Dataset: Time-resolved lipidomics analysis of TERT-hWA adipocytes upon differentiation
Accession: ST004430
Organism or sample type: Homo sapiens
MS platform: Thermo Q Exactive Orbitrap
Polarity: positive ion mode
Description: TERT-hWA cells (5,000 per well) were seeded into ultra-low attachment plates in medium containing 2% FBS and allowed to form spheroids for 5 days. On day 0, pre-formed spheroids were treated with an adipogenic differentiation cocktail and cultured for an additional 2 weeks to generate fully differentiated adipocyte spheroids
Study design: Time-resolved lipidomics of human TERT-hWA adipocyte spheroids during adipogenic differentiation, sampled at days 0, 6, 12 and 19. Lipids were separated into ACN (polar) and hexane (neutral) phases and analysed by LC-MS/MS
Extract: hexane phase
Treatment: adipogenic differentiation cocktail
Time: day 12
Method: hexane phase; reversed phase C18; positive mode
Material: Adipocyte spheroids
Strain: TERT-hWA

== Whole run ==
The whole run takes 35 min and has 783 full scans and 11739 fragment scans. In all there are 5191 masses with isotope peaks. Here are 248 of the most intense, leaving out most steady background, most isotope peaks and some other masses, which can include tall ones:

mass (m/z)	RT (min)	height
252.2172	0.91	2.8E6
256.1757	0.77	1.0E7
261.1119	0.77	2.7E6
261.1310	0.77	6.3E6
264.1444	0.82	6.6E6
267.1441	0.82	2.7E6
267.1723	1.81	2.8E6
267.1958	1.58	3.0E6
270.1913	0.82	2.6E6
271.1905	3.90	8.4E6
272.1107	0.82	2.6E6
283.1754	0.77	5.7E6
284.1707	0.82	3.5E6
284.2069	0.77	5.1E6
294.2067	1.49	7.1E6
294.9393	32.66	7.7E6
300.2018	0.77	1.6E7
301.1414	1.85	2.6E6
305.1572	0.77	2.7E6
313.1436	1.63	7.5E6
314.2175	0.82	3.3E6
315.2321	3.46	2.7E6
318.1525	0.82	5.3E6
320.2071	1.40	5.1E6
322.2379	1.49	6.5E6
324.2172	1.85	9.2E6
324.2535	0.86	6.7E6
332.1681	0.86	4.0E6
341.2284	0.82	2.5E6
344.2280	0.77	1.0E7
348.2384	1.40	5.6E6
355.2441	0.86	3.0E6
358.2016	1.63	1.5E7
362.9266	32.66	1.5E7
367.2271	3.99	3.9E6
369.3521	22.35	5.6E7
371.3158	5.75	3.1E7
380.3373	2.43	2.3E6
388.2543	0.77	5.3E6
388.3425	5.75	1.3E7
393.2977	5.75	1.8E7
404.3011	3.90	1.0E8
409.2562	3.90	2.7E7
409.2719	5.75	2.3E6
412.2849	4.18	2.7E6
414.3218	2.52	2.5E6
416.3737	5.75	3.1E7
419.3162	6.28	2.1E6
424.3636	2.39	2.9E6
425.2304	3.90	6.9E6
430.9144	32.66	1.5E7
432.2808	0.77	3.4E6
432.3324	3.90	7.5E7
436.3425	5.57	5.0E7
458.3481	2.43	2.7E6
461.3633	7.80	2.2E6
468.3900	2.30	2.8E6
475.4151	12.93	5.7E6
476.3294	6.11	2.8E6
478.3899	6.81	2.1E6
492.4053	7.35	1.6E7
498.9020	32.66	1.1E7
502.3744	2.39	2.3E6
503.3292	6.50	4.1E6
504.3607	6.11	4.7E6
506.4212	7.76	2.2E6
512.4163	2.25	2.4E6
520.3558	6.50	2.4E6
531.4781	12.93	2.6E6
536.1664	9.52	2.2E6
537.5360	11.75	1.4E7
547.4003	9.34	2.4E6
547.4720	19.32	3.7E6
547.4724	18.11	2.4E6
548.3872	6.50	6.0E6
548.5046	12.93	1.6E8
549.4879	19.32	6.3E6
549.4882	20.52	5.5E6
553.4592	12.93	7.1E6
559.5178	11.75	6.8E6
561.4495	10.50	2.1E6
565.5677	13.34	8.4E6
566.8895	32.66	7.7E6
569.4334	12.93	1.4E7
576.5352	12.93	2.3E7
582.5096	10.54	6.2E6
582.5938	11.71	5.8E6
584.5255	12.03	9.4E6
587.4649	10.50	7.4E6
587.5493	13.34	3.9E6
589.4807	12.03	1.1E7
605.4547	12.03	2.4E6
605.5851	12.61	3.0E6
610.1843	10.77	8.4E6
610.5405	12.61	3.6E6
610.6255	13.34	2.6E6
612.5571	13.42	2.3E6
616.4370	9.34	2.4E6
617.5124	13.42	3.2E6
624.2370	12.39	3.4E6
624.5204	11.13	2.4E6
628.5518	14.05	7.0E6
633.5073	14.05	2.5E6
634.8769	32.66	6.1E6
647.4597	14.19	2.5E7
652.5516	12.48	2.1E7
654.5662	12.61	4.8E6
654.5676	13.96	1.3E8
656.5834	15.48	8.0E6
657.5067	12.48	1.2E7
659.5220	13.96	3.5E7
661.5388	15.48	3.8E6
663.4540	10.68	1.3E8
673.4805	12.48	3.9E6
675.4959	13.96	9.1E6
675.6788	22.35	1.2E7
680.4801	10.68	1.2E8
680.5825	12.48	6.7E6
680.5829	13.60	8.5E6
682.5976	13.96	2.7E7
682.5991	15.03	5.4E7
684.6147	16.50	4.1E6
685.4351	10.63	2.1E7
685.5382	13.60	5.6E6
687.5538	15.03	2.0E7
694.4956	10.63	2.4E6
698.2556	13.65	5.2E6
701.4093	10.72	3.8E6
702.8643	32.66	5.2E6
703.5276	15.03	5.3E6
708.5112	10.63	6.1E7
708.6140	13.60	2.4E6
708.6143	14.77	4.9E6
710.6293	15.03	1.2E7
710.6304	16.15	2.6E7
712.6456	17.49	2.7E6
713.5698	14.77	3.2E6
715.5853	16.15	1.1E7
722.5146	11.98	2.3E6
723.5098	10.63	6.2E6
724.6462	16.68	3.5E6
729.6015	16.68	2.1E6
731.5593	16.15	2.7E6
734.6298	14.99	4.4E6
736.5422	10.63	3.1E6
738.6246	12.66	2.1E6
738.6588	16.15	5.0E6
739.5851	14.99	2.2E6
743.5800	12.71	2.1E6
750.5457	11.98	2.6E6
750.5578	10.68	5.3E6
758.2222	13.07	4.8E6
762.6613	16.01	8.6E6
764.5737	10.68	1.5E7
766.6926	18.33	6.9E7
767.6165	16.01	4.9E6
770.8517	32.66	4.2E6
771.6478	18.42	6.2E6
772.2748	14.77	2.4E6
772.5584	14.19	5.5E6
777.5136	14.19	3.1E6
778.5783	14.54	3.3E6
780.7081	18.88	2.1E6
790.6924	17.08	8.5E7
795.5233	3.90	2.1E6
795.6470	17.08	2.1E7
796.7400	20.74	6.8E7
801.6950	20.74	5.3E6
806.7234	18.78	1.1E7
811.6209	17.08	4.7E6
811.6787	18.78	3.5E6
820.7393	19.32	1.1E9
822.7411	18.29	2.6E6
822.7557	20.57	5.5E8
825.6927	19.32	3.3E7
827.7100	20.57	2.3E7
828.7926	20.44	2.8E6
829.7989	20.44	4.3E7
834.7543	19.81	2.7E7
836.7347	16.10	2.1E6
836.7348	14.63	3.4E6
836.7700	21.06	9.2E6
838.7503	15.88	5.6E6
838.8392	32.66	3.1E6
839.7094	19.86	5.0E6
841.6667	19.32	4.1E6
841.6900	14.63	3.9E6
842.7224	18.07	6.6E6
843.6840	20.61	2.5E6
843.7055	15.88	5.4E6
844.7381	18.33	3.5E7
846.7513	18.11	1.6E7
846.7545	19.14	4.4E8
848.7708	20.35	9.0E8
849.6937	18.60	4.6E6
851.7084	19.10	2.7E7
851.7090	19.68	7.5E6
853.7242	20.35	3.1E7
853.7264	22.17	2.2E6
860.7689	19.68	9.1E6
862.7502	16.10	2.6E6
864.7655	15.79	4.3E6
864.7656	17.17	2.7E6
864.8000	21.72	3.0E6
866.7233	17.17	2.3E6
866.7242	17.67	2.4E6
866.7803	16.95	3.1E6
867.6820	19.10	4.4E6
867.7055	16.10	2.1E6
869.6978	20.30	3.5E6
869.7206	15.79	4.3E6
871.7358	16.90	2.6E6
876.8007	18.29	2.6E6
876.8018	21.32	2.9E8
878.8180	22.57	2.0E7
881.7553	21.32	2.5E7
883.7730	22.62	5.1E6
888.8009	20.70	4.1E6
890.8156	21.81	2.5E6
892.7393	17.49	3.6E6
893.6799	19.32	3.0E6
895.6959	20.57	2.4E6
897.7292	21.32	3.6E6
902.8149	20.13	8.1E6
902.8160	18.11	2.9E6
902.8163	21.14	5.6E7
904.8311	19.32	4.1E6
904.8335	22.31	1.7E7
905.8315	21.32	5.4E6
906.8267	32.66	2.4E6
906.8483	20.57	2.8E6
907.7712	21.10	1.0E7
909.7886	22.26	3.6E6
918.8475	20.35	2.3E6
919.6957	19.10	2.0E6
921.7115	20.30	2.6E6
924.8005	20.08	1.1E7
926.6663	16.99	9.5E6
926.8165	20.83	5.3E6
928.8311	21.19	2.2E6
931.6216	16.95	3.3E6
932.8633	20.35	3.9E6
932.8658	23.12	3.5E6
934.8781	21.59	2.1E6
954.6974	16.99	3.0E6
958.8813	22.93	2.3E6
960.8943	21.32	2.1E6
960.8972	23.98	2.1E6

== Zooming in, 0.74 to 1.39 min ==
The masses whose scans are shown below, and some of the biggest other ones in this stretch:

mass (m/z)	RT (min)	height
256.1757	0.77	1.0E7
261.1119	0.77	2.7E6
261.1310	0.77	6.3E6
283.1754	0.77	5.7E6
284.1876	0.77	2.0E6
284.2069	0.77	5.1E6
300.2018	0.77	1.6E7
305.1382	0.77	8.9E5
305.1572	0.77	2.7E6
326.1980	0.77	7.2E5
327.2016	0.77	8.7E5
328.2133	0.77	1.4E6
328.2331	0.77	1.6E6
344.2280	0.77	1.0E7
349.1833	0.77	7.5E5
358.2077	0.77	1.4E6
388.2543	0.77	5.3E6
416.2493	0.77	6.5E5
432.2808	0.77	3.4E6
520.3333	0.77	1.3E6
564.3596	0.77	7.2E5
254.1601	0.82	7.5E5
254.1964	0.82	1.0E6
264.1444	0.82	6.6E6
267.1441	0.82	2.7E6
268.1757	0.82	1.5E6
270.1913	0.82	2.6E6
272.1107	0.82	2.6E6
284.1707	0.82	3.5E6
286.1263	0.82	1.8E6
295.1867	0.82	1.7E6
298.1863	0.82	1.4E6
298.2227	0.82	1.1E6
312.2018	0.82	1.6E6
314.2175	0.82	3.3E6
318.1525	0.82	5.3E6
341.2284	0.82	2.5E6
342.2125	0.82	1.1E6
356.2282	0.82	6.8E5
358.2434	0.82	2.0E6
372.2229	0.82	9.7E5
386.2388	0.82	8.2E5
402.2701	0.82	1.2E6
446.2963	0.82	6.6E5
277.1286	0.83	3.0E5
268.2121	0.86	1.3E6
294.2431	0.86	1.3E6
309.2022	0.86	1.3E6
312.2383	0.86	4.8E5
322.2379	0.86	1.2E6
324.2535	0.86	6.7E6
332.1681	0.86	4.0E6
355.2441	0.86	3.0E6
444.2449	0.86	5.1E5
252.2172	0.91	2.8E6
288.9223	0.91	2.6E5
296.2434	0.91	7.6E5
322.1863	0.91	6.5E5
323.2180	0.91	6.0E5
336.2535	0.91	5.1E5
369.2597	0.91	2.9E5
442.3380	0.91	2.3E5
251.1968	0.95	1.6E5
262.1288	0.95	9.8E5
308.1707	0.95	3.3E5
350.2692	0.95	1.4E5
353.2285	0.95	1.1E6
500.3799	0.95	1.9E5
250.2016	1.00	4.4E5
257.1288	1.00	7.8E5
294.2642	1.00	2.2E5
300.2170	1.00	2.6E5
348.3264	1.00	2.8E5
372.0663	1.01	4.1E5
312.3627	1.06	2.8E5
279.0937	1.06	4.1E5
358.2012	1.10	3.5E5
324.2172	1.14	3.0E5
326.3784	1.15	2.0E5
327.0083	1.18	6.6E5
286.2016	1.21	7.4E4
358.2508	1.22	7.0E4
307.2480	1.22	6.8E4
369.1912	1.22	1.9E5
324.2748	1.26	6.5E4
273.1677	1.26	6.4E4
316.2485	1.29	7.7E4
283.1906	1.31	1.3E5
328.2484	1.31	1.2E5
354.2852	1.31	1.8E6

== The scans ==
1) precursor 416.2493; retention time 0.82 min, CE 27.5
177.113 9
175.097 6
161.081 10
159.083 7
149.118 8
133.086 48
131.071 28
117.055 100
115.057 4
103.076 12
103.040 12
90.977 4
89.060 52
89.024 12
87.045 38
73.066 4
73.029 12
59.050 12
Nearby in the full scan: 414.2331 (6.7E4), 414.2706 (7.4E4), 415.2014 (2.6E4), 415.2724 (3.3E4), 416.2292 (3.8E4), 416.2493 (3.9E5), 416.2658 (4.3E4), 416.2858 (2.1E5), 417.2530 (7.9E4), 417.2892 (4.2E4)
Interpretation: Ion C17H38NO10+, likely [M+NH4]+ of C17H34O10; structure open. Estimated probability 0.93.
Structure candidates for C17H34O10 [M+NH4]+, most likely first: COC(=O)COCCOCCOCCOCCOCCOCCOCCO 0.21; O=COCCOCCOCCOCCOCCOCCOCCOCCO (in silico) 0.10; O=C(O)CCOCCOCCOCCOCCOCCOCCOCCO 0.05; not listed 0.64
Peak formulas, by exact mass: 59.050 C3H7O+; 73.029 C3H5O2+; 87.045 C4H7O2+; 89.024 C3H5O3+; 89.060 C4H9O2+; 103.040 C4H7O3+; 103.076 C5H11O2+; 117.055 C5H9O3+; 131.071 C6H11O3+; 133.086 C6H13O3+; 149.118 C7H17O3+; 161.081 C7H13O4+; 175.097 C8H15O4+; 177.113 C8H17O4+

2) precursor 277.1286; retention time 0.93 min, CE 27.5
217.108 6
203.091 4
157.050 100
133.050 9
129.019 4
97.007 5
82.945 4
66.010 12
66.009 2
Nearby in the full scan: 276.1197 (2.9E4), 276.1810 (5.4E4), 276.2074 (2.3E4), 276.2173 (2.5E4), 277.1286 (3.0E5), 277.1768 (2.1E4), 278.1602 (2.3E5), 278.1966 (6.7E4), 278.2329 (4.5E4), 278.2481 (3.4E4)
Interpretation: Likely Triethyl citrate, CCOC(=O)CC(O)(CC(=O)OCC)C(=O)OCC (C12H20O7, [M+H]+). Estimated probability 0.85. Class: Carboxylic acids and derivatives.
Structure candidates for C12H20O7 [M+H]+, most likely first: Triethyl citrate, CCOC(=O)CC(O)(CC(=O)OCC)C(=O)OCC 0.85; not listed 0.15
Peak formulas, by exact mass: 66.010 C4H2O+•; 133.050 C5H9O4+; 157.050 C7H9O4+; 217.108 C10H17O5+ (C2H4O2 lost)

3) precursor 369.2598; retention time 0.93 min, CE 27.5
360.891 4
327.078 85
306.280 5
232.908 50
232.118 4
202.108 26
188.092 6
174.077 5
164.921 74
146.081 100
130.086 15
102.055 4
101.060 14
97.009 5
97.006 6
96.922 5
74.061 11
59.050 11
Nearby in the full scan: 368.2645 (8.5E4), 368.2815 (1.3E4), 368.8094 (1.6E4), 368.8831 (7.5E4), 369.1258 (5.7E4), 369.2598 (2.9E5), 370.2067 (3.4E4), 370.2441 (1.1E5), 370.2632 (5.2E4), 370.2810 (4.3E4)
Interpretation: Small ions: 146.081 C6H12NO3+, 101.060 C5H9O2+, 74.061 C3H8NO+, 59.050 C3H7O+.

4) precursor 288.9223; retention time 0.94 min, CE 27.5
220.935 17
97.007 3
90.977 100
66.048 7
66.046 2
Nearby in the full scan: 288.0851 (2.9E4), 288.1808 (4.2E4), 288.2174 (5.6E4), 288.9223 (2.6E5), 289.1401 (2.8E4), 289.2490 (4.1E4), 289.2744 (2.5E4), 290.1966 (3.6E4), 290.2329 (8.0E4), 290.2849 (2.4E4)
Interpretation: Likely inorganic or metal-containing ion. This scan alone may not settle the call. Estimated probability 0.78.

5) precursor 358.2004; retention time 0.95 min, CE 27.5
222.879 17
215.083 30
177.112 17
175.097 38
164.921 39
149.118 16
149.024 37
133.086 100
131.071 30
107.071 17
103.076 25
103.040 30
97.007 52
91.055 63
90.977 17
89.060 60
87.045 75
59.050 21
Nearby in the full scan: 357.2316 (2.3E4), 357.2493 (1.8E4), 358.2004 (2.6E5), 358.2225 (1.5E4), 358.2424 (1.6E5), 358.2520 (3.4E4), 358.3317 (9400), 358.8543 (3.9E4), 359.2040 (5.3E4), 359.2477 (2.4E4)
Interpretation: Ion formula probably C21H28NO4+. This scan alone may not settle the call. Estimated probability 0.77.
Peak formulas, by exact mass: 59.050 C3H7O+; 87.045 C4H7O2+; 91.055 C7H7+; 103.040 C4H7O3+; 103.076 C5H11O2+; 107.071 C4H11O3+; 131.071 C6H11O3+; 149.024 C8H5O3+; 149.118 C7H17O3+; 175.097 C8H15O4+

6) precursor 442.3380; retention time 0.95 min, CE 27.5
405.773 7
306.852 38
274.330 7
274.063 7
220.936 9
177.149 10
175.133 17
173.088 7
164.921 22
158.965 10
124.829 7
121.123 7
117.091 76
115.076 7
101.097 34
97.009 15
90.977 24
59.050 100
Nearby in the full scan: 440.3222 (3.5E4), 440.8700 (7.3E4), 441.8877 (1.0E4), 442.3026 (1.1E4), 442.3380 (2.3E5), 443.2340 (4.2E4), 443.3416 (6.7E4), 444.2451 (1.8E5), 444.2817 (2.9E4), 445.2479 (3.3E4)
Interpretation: Likely PPG (7), CC(O)COC(C)COC(C)COC(C)COC(C)COC(C)COC(C)CO (C21H44O8, [M+NH4]+). Estimated probability 0.71.
Structure candidates for C21H44O8 [M+NH4]+, most likely first: PPG (7), CC(O)COC(C)COC(C)COC(C)COC(C)COC(C)COC(C)CO 0.71; not listed 0.29
Peak formulas, by exact mass: 59.050 C3H7O+; 101.097 C6H13O+; 115.076 C6H11O2+; 117.091 C6H13O2+; 175.133 C9H19O3+; 177.149 C9H21O3+

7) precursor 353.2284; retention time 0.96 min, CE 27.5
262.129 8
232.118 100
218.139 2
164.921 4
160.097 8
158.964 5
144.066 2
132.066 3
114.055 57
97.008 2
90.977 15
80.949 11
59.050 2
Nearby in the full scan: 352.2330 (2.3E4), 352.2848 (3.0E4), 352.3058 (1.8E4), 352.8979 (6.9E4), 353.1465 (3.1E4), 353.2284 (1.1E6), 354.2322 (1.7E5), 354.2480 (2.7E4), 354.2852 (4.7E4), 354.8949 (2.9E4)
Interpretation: Ion formula probably C15H33N2O7+. Another ion of the same compound would help confirm this. Some main peaks are unassigned, so the spectrum may be mixed.

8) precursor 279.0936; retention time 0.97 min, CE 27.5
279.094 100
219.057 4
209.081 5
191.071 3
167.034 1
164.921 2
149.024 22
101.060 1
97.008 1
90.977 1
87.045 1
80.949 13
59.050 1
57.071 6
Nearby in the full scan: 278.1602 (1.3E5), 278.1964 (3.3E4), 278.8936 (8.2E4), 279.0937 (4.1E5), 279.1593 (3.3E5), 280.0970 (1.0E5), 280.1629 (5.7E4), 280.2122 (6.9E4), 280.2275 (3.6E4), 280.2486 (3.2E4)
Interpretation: Ion formula probably C18H16OP+. The spectrum may be mixed.

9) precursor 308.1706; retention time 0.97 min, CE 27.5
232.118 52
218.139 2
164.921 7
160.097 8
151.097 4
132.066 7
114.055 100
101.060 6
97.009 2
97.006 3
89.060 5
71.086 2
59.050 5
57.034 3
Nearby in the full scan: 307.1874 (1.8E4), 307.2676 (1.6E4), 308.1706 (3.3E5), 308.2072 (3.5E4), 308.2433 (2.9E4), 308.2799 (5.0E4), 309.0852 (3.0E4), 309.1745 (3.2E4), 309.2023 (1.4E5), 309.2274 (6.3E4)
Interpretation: Ion C13H26NO7+, likely [M+H]+ of C13H25NO7; structure open. Estimated probability 0.79.
Peak formulas, by exact mass: 59.050 C3H7O+; 89.060 C4H9O2+; 101.060 C5H9O2+; 114.055 C5H8NO2+; 132.066 C5H10NO3+; 160.097 C7H14NO3+; 232.118 C10H18NO5+ (C3H8O2 lost)

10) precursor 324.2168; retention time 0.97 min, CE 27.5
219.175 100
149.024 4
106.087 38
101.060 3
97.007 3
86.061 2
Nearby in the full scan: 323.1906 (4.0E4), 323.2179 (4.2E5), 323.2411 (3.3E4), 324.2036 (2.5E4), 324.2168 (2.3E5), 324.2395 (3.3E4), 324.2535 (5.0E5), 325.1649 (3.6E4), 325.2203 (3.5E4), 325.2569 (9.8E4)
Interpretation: Ion formula probably C18H30NO4+. Estimated probability 0.57. The spectrum may be mixed.
Peak formulas, by exact mass: 219.175 C15H23O+

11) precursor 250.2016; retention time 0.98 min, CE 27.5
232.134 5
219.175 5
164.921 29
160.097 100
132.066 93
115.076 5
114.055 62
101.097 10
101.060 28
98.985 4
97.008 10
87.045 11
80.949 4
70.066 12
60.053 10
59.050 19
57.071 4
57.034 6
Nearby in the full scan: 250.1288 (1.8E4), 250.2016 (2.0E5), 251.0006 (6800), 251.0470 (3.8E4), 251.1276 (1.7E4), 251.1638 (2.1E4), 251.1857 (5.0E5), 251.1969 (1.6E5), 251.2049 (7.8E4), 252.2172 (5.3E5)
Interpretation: Small ions: 101.097 C6H13O+, 59.050 C3H7O+.

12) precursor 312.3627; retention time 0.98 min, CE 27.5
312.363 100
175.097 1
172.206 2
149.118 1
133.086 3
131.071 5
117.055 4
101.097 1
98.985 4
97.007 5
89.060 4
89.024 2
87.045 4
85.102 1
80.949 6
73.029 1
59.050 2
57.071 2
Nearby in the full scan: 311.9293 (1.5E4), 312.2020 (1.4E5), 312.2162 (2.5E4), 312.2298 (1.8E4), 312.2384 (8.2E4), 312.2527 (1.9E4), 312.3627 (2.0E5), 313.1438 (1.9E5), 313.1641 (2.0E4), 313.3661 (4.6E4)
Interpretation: Ion formula probably C21H46N+. This spectrum alone may not be enough to confirm it. The spectrum may be mixed.

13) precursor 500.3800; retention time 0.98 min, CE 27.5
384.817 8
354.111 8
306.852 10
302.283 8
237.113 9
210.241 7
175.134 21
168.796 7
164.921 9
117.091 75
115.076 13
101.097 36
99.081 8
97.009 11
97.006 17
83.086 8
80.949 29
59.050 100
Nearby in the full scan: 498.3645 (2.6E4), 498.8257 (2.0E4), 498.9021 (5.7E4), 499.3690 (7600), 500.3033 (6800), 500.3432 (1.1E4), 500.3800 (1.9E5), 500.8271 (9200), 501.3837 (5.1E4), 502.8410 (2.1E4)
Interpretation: Likely PPG (8), CC(O)COC(C)COC(C)COC(C)COC(C)COC(C)COC(C)COC(C)CO (C24H50O9, [M+NH4]+). Estimated probability 0.85. Class: Organooxygen compounds.
Structure candidates for C24H50O9 [M+NH4]+, most likely first: PPG (8), CC(O)COC(C)COC(C)COC(C)COC(C)COC(C)COC(C)COC(C)CO 0.85; not listed 0.15
Peak formulas, by exact mass: 59.050 C3H7O+; 83.086 C6H11+; 99.081 C6H11O+; 101.097 C6H13O+; 115.076 C6H11O2+; 117.091 C6H13O2+; 175.134 C9H19O3+; 237.113 C13H17O4+

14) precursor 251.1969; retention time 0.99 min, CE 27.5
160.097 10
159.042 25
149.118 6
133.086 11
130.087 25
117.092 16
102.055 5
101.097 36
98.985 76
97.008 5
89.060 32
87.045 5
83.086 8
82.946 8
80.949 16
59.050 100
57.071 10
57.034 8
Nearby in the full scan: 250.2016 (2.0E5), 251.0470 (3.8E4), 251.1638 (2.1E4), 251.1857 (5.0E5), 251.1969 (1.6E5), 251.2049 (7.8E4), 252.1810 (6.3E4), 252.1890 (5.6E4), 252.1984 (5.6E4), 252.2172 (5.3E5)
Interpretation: Small ions: 149.118 C7H17O3+, 117.092 C6H13O2+, 101.097 C6H13O+, 89.060 C4H9O2+, 87.045 C4H7O2+, 59.050 C3H7O+, 57.071 C4H9+. Commonly read as 89.060 (polyethylene glycol unit), though other structures fit. The spectrum may be mixed.

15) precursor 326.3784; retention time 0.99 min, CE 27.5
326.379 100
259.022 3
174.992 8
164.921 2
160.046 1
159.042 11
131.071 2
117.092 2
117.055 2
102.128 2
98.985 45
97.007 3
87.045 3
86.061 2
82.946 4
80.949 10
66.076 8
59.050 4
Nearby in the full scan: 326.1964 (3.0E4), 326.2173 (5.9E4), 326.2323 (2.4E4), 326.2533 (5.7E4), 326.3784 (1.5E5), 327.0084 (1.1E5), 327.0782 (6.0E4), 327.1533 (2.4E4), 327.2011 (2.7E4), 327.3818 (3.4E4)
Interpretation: Small ions: 117.055 C5H9O3+, 87.045 C4H7O2+, 59.050 C3H7O+. The spectrum may be mixed.

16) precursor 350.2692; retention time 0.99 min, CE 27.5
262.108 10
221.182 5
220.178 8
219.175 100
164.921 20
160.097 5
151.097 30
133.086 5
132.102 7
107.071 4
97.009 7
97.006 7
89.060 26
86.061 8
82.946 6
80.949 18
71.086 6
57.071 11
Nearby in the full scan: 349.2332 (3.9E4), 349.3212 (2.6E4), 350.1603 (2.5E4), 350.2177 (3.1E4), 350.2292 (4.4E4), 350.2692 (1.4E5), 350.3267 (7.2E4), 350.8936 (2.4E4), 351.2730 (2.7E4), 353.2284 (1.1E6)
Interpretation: Ion formula C21H36NO3+; adduct and structure open. Estimated probability 0.94.
Peak formulas, by exact mass: 57.071 C4H9+; 71.086 C5H11+; 86.061 C4H8NO+; 107.071 C4H11O3+; 132.102 C6H14NO2+; 160.097 C7H14NO3+; 219.175 C15H23O+

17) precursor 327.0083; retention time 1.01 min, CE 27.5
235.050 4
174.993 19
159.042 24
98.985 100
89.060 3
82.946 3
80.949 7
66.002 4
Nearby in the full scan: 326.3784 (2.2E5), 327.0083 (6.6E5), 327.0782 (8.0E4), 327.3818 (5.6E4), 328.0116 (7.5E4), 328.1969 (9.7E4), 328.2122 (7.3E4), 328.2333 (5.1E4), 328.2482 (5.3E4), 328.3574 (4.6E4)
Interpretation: Ion formula probably C9H19Cl3O4P+.

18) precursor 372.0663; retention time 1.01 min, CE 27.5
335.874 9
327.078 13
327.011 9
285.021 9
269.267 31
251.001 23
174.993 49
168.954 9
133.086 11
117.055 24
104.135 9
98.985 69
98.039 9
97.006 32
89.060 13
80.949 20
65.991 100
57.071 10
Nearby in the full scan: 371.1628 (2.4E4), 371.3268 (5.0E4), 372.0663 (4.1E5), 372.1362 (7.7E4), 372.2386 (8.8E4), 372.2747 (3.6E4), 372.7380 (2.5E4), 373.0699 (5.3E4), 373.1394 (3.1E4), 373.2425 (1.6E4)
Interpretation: Small ions: 117.055 C5H9O3+, 89.060 C4H9O2+, 57.071 C4H9+.

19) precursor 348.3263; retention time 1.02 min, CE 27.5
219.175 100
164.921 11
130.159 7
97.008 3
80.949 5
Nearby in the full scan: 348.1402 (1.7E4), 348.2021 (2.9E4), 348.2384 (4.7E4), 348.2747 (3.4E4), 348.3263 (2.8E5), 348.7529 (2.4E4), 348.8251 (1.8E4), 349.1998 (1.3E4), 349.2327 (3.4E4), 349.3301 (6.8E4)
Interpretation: Candidate ion formulas, none certain: C23H42NO+ 0.75. Top candidate: [M+H]+ of C23H41NO. Assuming C23H42NO+: assigned product ions: 219.175 C15H23O+, 130.159 C8H20N+.

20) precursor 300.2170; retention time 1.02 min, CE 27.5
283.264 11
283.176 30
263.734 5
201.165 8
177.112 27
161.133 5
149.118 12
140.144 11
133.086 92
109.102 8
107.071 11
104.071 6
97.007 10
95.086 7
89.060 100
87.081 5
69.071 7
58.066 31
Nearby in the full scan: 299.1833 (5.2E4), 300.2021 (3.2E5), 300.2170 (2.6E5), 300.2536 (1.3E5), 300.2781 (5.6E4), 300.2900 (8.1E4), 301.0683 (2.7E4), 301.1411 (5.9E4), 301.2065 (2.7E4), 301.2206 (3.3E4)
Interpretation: Ion formula probably C16H30NO4+. Estimated probability 0.81. The spectrum may be mixed.
Peak formulas, by exact mass: 69.071 C5H9+; 87.081 C5H11O+; 95.086 C7H11+; 107.071 C4H11O3+; 109.102 C8H13+; 149.118 C7H17O3+; 161.133 C12H17+; 201.165 C15H21+

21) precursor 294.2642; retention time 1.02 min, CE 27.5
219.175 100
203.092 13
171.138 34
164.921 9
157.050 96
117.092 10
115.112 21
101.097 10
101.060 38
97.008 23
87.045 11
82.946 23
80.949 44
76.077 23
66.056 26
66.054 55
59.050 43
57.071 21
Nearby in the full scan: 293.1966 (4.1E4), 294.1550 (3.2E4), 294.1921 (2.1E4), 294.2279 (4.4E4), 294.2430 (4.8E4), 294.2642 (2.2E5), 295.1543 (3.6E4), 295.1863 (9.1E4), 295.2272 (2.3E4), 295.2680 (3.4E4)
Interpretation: Ion formula probably C15H36NO4+.

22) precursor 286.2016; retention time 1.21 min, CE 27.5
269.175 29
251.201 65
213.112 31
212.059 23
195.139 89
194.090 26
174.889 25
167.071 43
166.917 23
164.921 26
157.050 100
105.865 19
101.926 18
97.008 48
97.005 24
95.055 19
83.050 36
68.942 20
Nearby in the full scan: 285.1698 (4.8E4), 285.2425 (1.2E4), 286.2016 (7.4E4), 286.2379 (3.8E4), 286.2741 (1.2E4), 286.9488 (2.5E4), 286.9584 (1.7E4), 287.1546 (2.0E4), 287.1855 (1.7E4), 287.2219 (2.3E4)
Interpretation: Ion formula probably C15H28NO4+. Some main peaks are unassigned, so the spectrum may be mixed. The spectrum may be mixed.

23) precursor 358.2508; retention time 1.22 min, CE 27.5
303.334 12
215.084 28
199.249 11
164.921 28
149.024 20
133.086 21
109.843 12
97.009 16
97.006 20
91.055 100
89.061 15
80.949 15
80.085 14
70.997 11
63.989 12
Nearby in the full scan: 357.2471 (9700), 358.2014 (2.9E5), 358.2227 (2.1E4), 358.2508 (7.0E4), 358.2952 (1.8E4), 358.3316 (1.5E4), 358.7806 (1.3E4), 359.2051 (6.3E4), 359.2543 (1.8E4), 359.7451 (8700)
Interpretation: Ion formula probably C19H34NO5+. The selected precursor is its M+2 isotope peak. The spectrum may be mixed.

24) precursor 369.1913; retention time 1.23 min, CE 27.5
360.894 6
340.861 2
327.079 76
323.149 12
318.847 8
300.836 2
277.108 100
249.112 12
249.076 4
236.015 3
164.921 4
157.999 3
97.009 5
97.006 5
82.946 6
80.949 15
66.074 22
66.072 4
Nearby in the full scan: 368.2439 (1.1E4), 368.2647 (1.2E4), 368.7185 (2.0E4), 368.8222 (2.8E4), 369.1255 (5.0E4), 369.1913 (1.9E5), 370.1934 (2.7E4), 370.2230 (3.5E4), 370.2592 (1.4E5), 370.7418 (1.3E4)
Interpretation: Ion C19H29O7+, likely [M+H]+ of C19H28O7; structure open. Some main peaks are unassigned, so the spectrum may be mixed.

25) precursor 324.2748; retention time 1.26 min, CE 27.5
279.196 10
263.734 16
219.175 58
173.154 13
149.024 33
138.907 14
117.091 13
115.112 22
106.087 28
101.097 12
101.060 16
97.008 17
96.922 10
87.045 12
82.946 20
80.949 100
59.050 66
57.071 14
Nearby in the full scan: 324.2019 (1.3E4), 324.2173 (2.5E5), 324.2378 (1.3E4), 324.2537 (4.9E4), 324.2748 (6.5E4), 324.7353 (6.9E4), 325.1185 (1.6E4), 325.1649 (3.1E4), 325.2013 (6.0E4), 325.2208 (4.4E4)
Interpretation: Ion formula C16H38NO5+; adduct and structure open. The spectrum may be mixed.

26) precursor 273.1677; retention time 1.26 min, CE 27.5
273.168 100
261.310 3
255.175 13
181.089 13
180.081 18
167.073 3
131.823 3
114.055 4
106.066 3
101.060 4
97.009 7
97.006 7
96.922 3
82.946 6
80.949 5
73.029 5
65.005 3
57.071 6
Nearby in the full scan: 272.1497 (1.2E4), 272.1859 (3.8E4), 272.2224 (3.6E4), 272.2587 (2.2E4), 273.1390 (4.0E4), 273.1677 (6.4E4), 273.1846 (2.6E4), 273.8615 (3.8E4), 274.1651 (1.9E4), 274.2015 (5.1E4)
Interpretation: Ion formula C12H26NaO5+; adduct and structure open. Another ion of the same compound would help confirm this. The spectrum may be mixed.

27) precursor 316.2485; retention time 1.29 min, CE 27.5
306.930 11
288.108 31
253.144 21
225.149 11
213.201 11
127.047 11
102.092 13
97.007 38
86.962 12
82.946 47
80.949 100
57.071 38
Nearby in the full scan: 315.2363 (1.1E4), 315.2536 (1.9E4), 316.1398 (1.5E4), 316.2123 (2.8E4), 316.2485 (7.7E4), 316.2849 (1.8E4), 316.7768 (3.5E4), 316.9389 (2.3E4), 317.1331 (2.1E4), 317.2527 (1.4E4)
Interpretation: Ion formula probably C17H34NO4+. Another ion of the same compound would help confirm this. Some main peaks are unassigned, so the spectrum may be mixed. The spectrum may be mixed.

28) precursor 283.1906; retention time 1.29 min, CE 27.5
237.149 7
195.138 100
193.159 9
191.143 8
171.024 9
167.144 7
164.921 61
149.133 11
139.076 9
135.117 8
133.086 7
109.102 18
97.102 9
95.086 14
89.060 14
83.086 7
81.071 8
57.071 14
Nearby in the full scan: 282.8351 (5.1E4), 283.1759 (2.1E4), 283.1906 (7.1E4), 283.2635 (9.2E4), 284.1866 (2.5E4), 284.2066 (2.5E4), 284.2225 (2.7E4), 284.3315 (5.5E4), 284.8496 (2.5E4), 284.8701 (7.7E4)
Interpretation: Ion C16H27O4+, likely [M+H]+ of C16H26O4; structure open. Estimated probability 0.87. The spectrum may be mixed.
Peak formulas, by exact mass: 57.071 C4H9+; 81.071 C6H9+; 83.086 C6H11+; 95.086 C7H11+; 97.102 C7H13+; 109.102 C8H13+; 135.117 C10H15+; 139.076 C8H11O2+; 149.133 C11H17+; 167.144 C11H19O+; 191.143 C13H19O+ (C3H8O3 lost); 193.159 C13H21O+ (C3H6O3 lost); 195.138 C12H19O2+ (C4H8O2 lost); 237.149 C14H21O3+ (C2H6O lost)

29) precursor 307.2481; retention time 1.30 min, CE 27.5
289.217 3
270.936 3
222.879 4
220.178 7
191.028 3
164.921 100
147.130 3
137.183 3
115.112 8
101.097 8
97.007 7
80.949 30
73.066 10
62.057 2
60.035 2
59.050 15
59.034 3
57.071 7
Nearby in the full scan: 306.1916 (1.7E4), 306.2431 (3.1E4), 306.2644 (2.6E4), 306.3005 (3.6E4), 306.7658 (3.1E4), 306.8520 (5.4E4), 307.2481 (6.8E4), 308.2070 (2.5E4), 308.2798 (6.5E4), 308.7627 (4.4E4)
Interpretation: Ion formula C16H35O5+; adduct and structure open. This scan alone may not settle the call. Some main peaks are unassigned, so the spectrum may be mixed. The spectrum may be mixed.

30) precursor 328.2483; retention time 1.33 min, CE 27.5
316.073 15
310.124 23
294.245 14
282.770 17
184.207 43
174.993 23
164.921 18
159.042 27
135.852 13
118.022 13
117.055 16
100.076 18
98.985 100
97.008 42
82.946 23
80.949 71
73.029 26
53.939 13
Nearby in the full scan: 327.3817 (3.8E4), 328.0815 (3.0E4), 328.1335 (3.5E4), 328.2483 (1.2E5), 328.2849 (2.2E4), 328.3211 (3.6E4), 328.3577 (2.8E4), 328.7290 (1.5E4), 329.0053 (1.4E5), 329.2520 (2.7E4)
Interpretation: Ion formula probably C18H34NO4+. This scan alone may not settle the call. The spectrum may be mixed.

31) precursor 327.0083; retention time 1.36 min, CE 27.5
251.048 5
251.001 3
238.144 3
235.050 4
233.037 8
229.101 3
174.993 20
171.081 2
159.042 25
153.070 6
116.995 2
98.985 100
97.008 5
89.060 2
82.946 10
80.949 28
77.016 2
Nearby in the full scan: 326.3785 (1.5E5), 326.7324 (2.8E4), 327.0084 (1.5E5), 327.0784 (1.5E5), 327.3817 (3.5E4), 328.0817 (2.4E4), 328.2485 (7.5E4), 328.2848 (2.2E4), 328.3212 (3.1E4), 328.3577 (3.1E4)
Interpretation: Ion formula probably C9H19Cl3O4P+. The spectrum may be mixed.

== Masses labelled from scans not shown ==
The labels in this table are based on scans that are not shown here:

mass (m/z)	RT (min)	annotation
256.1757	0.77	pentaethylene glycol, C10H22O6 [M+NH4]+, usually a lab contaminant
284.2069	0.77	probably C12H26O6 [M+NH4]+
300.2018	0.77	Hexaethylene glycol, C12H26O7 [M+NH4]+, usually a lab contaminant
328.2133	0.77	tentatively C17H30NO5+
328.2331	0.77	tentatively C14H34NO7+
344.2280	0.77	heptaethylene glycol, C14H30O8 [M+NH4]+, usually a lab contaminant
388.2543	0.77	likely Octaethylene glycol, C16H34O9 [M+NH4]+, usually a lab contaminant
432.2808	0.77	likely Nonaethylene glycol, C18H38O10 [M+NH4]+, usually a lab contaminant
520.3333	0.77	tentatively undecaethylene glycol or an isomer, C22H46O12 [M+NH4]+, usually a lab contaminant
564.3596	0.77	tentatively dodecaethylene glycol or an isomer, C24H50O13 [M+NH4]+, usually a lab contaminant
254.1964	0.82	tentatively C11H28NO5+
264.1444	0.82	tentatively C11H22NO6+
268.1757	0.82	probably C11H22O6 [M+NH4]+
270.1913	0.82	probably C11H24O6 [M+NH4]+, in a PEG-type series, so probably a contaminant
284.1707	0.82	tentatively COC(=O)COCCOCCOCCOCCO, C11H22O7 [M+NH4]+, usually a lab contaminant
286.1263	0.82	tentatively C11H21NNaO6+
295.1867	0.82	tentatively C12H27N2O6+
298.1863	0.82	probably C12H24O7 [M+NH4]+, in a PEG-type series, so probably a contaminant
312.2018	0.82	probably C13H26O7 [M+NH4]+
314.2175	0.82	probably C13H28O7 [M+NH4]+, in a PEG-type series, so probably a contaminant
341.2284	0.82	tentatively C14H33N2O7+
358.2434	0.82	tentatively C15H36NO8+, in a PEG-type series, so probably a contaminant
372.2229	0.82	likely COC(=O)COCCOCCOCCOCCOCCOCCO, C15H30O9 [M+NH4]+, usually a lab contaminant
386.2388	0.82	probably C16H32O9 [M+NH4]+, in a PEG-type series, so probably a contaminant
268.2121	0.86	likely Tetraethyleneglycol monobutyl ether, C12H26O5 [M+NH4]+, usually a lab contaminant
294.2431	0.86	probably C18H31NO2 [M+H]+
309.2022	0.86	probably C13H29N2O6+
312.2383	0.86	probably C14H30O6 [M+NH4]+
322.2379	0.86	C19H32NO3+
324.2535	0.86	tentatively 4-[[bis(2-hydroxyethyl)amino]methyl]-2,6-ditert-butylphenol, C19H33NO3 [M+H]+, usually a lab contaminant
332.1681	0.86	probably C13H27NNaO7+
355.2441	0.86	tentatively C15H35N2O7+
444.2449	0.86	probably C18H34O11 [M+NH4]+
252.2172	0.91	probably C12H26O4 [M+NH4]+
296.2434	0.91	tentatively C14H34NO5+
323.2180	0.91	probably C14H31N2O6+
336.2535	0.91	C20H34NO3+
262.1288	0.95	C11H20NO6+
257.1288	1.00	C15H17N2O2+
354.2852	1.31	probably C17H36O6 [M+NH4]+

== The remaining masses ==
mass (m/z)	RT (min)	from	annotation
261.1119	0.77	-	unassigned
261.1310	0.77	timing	probably [M+Na]+ of the molecule that gives 256.1757 (pentaethylene glycol), usually a lab contaminant
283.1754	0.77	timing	probably [M+H]+ of the molecule that gives 300.2018 (Hexaethylene glycol), usually a lab contaminant
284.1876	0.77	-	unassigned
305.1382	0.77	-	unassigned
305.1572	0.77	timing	probably [M+Na]+ of the molecule that gives 300.2018 (Hexaethylene glycol), usually a lab contaminant
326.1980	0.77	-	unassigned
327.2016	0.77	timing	probably [M+H]+ of the molecule that gives 344.2280 (heptaethylene glycol), usually a lab contaminant
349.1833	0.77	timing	probably [M+Na]+ of the molecule that gives 344.2280 (heptaethylene glycol), usually a lab contaminant
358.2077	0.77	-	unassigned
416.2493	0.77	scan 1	probably C17H34O10 [M+NH4]+, in a PEG-type series, so probably a contaminant
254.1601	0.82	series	likely an ethoxylated polymer, in a series with steps of C2H4O
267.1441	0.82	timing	probably [M+H]+ of the molecule that gives 284.1707 (tentatively COC(=O)COCCOCCOCCOCCO), usually a lab contaminant
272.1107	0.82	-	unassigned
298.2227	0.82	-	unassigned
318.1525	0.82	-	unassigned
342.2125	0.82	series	likely an ethoxylated polymer, in a series with steps of C2H4O
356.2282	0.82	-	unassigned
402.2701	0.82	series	likely an ethoxylated polymer, in a series with steps of C2H4O
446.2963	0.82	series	likely an ethoxylated polymer, in a series with steps of C2H4O
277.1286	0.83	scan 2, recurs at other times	likely Triethyl citrate, C12H20O7 [M+H]+, usually a lab contaminant (perhaps background, or a peak's tail)
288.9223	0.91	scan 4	probably an inorganic or metal-containing ion
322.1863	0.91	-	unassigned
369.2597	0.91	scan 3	unassigned
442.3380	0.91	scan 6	likely PPG (7), C21H44O8 [M+NH4]+, usually a lab contaminant
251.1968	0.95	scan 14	unassigned
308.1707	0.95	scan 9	probably C13H25NO7 [M+H]+
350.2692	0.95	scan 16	C21H36NO3+
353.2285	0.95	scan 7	tentatively C15H33N2O7+ (the spectrum may be mixed)
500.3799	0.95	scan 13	likely PPG (8), C24H50O9 [M+NH4]+, usually a lab contaminant
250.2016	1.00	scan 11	unassigned
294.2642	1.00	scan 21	tentatively C15H36NO4+
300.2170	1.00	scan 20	tentatively C16H30NO4+ (the spectrum may be mixed)
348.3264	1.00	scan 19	unassigned
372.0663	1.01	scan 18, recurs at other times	unassigned (perhaps background, or a peak's tail)
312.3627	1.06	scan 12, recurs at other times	tentatively C21H46N+ (the spectrum may be mixed) (perhaps background, or a peak's tail)
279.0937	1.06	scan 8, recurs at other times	tentatively C18H16OP+ (the spectrum may be mixed) (perhaps background, or a peak's tail)
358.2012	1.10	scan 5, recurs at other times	tentatively C21H28NO4+ (perhaps background, or a peak's tail)
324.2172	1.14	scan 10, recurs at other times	tentatively C18H30NO4+ (the spectrum may be mixed) (perhaps background, or a peak's tail)
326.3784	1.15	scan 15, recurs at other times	unassigned (perhaps background, or a peak's tail)
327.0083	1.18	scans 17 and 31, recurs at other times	tentatively C9H19Cl3O4P+ (perhaps background, or a peak's tail)
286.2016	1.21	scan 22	tentatively C15H28NO4+ (the spectrum may be mixed)
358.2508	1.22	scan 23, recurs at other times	perhaps an isotope peak of C19H34NO5+ (perhaps background, or a peak's tail)
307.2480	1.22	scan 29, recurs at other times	probably C16H35O5+ (the spectrum may be mixed) (perhaps background, or a peak's tail)
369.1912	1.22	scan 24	probably C19H28O7 [M+H]+ (the spectrum may be mixed)
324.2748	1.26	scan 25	probably C16H38NO5+ (the spectrum may be mixed)
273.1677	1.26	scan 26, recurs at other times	probably C12H26NaO5+ (the spectrum may be mixed) (perhaps background, or a peak's tail)
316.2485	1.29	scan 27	tentatively C17H34NO4+ (the spectrum may be mixed)
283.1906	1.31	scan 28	probably C16H26O4 [M+H]+ (the spectrum may be mixed)
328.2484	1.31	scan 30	tentatively C18H34NO4+ (the spectrum may be mixed)

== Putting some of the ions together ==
- At 0.77 min, 3 masses probably come from one molecule, Hexaethylene glycol (C12H26O7), usually a lab contaminant: 300.2018 [M+NH4]+, 283.1754 [M+H]+ and 305.1572 [M+Na]+.
- At 0.77 min, 2 masses probably come from one molecule, pentaethylene glycol (C10H22O6), usually a lab contaminant: 256.1757 [M+NH4]+ and 261.1310 [M+Na]+.
- At 0.77 min, 3 masses probably come from one molecule, heptaethylene glycol (C14H30O8), usually a lab contaminant: 344.2280 [M+NH4]+, 327.2016 [M+H]+ and 349.1833 [M+Na]+.
- At 0.82 min, 2 masses probably come from one molecule, tentatively COC(=O)COCCOCCOCCOCCO (C11H22O7), usually a lab contaminant: 284.1707 [M+NH4]+ and 267.1441 [M+H]+.